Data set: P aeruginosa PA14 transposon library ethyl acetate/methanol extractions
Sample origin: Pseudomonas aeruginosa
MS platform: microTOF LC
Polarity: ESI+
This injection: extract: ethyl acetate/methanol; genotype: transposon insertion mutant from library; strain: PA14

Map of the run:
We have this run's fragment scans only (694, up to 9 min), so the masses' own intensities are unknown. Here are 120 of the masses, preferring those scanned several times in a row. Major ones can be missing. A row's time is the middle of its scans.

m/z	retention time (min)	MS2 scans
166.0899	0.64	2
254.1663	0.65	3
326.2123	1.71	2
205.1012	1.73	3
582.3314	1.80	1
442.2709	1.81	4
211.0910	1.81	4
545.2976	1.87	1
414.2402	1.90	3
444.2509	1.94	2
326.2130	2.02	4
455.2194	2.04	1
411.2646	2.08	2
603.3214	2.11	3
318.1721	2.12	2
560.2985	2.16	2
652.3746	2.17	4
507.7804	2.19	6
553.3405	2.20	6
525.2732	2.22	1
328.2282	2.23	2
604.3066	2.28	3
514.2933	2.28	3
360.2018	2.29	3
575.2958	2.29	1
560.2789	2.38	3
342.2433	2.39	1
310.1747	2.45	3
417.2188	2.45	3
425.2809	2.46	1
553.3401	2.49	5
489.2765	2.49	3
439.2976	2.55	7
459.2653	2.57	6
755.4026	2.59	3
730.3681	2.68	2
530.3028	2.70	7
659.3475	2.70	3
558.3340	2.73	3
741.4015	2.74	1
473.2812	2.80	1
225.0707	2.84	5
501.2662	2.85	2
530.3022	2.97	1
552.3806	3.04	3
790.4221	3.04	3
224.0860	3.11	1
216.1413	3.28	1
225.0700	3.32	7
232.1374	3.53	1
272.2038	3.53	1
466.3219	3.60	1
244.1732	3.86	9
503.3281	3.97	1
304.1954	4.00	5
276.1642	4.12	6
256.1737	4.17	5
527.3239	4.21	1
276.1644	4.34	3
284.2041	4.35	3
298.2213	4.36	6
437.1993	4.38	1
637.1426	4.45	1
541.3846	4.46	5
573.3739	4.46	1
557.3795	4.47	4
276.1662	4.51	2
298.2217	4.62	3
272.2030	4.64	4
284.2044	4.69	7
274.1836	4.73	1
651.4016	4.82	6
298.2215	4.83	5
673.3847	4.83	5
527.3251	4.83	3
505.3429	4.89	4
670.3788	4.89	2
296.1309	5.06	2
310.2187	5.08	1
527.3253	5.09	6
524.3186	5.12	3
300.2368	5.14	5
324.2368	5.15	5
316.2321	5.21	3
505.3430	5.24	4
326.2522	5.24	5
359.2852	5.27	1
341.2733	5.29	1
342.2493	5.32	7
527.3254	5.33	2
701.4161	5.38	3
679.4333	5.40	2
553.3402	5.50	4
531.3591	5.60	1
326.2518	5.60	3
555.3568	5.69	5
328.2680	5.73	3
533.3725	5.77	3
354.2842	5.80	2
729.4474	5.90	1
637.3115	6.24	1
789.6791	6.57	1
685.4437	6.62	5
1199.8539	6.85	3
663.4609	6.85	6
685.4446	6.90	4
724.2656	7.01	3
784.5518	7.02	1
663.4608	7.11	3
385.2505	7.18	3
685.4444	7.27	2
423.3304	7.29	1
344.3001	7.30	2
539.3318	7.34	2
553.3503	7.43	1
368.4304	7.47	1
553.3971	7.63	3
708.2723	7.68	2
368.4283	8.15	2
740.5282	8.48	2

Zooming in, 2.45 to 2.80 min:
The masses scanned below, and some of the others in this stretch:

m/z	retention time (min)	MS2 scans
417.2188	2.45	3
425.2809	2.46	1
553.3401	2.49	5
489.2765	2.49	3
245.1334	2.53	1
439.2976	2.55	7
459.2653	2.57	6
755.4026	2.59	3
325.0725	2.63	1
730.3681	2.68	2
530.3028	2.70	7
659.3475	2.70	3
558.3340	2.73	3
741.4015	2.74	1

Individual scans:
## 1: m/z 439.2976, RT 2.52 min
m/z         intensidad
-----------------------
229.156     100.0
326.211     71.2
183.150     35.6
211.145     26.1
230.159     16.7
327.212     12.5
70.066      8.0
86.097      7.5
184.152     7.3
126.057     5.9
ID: Best ion formula, uncertain: C22H39N4O5+. This scan alone may not settle the call.

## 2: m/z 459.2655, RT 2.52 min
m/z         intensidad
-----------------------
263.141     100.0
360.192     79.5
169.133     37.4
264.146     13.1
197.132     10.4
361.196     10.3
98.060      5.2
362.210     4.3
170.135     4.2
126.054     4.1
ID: Best ion formula, uncertain: C24H35N4O5+. This scan alone may not settle the call.
Chance of each structure for C24H34N4O5 [M+H]+:
- CC(C)C(N)C(=O)N1CCCC1C(=O)N1CCCC1C(=O)NC(Cc1ccccc1)C(=O)O (in silico): 8%
- CC(C)C(NC(=O)C1CCCN1)C(=O)N1CCCC1C(=O)NC(Cc1ccccc1)C(=O)O (in silico): 4%
- not listed: 88%

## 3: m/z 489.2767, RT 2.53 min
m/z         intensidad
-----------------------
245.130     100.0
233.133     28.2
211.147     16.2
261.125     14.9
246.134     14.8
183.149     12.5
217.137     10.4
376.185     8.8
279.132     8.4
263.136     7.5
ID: Tentatively CC(C)CC(N)C(=O)N1CCCC1C(=O)NC(Cc1ccc(O)cc1)C(=O)N1CCCC1C(=O)O or a related isomer (C25H36N4O6, [M+H]+). This scan alone may not settle the call.
Chance of each structure for C25H36N4O6 [M+H]+:
- CC(C)CC(N)C(=O)N1CCCC1C(=O)NC(Cc1ccc(O)cc1)C(=O)N1CCCC1C(=O)O: 24%
- CCC(C)C(N)C(=O)N1CCCC1C(=O)NC(Cc1ccc(O)cc1)C(=O)N1CCCC1C(=O)O (in silico): 4%
- not listed: 72%

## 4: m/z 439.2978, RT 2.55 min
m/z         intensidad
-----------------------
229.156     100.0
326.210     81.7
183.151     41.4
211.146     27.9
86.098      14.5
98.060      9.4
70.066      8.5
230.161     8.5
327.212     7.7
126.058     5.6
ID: Likely formula C22H38N4O5 ([M+H]+, ion C22H39N4O5+). This scan alone may not settle the call.

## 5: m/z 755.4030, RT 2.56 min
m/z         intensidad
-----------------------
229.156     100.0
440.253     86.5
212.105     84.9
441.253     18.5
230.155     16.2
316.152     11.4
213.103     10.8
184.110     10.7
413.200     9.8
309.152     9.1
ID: Likely formula C33H54N8O12 ([M+H]+, ion C33H55N8O12+).

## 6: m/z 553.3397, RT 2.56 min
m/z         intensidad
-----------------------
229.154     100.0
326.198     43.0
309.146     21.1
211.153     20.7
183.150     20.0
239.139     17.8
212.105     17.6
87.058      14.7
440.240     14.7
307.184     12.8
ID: Likely formula C26H44N6O7 ([M+H]+, ion C26H45N6O7+). This scan alone may not settle the call.

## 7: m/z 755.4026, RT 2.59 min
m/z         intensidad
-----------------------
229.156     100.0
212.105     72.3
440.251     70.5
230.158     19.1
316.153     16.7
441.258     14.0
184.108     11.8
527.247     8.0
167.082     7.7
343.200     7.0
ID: Likely formula C33H54N8O12 ([M+H]+, ion C33H55N8O12+). This scan alone may not settle the call.

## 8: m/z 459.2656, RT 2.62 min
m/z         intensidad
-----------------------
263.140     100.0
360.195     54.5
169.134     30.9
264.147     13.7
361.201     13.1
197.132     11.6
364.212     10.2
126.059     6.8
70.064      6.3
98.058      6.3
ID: Best ion formula, uncertain: C24H35N4O5+. This scan alone may not settle the call.
Chance of each structure for C24H34N4O5 [M+H]+:
- CC(C)C(N)C(=O)N1CCCC1C(=O)N1CCCC1C(=O)NC(Cc1ccccc1)C(=O)O (in silico): 8%
- CC(C)C(NC(=O)C1CCCN1)C(=O)N1CCCC1C(=O)NC(Cc1ccccc1)C(=O)O (in silico): 4%
- CC(C)C(N)C(=O)N1CCCC1C(=O)NC(Cc1ccccc1)C(=O)N1CCCC1C(=O)O (in silico): 3%
- not listed: 85%

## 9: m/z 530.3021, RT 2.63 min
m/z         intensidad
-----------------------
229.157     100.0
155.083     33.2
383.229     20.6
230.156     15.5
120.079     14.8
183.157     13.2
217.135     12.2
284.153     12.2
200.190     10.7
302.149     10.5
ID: Tentatively CCC(C)C(NC(=O)C1CCCN1C(=O)CNC(=O)C1CCCN1C(=O)C(N)Cc1ccccc1)C(=O)O or a related isomer (C27H39N5O6, [M+H]+). This scan alone may not settle the call.
Chance of each structure for C27H39N5O6 [M+H]+:
- CCC(C)C(NC(=O)C1CCCN1C(=O)CNC(=O)C1CCCN1C(=O)C(N)Cc1ccccc1)C(=O)O: 29%
- CC(C)CC(NC(=O)C1CCCN1C(=O)CNC(=O)C1CCCN1C(=O)C(N)Cc1ccccc1)C(=O)O (in silico): 7%
- CCC(C)C(NC(=O)C1CCCN1C(=O)C(Cc1ccccc1)NC(=O)C1CCCN1C(=O)CN)C(=O)O: 3%
- not listed: 61%

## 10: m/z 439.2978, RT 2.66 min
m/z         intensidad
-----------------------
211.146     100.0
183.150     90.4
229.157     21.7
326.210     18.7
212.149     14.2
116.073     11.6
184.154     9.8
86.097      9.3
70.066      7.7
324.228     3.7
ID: Likely formula C22H38N4O5 ([M+H]+, ion C22H39N4O5+). This scan alone may not settle the call.

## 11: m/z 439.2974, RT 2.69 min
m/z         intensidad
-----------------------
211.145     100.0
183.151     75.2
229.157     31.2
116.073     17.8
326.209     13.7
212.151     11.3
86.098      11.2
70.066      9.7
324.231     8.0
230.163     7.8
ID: Best ion formula, uncertain: C22H39N4O5+. This scan alone may not settle the call.
Chance of each structure for C22H38N4O5 [M+H]+:
- CCC(C)C(N)C(=O)N1CCCC1C(=O)NC(CC(C)C)C(=O)N1CCCC1C(=O)O (in silico): 5%
- CC(C)CC(N)C(=O)N1CCCC1C(=O)NC(CC(C)C)C(=O)N1CCCC1C(=O)O (in silico): 4%
- CCC(C)C(NC(=O)C1CCCN1C(=O)C(N)CC(C)C)C(=O)N1CCCC1C(=O)O (in silico): 3%
- not listed: 88%

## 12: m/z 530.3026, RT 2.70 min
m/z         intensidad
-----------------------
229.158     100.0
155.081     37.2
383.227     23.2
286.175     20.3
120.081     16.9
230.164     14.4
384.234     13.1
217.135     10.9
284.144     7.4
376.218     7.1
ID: Fragment formulas: 229.158 C16H21O+, 155.081 C7H11N2O2+. Tentatively CCC(C)C(NC(=O)C1CCCN1C(=O)CNC(=O)C1CCCN1C(=O)C(N)Cc1ccccc1)C(=O)O or a related isomer (C27H39N5O6, [M+H]+).
Chance of each structure for C27H39N5O6 [M+H]+:
- CCC(C)C(NC(=O)C1CCCN1C(=O)CNC(=O)C1CCCN1C(=O)C(N)Cc1ccccc1)C(=O)O: 36%
- CC(C)CC(NC(=O)C1CCCN1C(=O)CNC(=O)C1CCCN1C(=O)C(N)Cc1ccccc1)C(=O)O (in silico): 8%
- CCC(C)C(NC(=O)C1CCCN1C(=O)C(Cc1ccccc1)NC(=O)C1CCCN1C(=O)CN)C(=O)O: 4%
- not listed: 52%

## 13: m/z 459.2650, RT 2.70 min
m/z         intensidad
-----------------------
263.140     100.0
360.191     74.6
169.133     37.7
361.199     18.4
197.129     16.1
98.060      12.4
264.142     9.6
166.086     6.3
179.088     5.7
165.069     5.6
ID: Likely formula C24H34N4O5 ([M+H]+, ion C24H35N4O5+). This scan alone may not settle the call.
Chance of each structure for C24H34N4O5 [M+H]+:
- CC(C)C(N)C(=O)N1CCCC1C(=O)N1CCCC1C(=O)NC(Cc1ccccc1)C(=O)O (in silico): 8%
- CC(C)C(N)C(=O)N1CCCC1C(=O)NC(Cc1ccccc1)C(=O)N1CCCC1C(=O)O (in silico): 3%
- CC(C)C(NC(=O)C1CCCN1)C(=O)N1CCCC1C(=O)NC(Cc1ccccc1)C(=O)O (in silico): 3%
- not listed: 86%

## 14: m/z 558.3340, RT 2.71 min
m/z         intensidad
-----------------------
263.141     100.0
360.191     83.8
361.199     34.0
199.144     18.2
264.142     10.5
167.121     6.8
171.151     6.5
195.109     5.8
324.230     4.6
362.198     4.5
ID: [M+H]+ of C29H43N5O6; probably CC(C)C(N)C(=O)NC(C(=O)N1CCCC1C(=O)N1CCCC1C(=O)NC(Cc1ccccc1)C(=O)O)C(C)C or a near isomer. This scan alone may not settle the call.

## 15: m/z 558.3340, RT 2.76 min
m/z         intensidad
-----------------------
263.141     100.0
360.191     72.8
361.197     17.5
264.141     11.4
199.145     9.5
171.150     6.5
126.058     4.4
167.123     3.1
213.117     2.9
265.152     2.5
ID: Peaks explained: 199.145 C10H19N2O2+, 171.150 C9H19N2O+. [M+H]+ of C29H43N5O6; probably CC(C)C(N)C(=O)NC(C(=O)N1CCCC1C(=O)N1CCCC1C(=O)NC(Cc1ccccc1)C(=O)O)C(C)C or a near isomer.

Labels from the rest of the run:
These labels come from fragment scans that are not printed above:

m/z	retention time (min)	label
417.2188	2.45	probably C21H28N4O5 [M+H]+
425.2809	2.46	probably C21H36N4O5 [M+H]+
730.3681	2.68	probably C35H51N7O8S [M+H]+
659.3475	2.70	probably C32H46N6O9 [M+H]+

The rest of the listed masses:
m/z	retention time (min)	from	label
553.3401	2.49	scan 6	probably C26H44N6O7 [M+H]+
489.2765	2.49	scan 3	tentatively CC(C)CC(N)C(=O)N1CCCC1C(=O)NC(Cc1ccc(O)cc1)C(=O)N1CCCC1C(=O)O or an isomer, C25H36N4O6 [M+H]+
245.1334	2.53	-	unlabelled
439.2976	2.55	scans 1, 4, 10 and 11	probably C22H38N4O5 [M+H]+
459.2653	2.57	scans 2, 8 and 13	probably C24H34N4O5 [M+H]+
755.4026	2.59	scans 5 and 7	probably C33H54N8O12 [M+H]+
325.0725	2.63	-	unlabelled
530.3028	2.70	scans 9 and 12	tentatively CCC(C)C(NC(=O)C1CCCN1C(=O)CNC(=O)C1CCCN1C(=O)C(N)Cc1ccccc1)C(=O)O or an isomer, C27H39N5O6 [M+H]+
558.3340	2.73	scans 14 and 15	likely CC(C)C(N)C(=O)NC(C(=O)N1CCCC1C(=O)N1CCCC1C(=O)NC(Cc1ccccc1)C(=O)O)C(C)C or an isomer, C29H43N5O6 [M+H]+
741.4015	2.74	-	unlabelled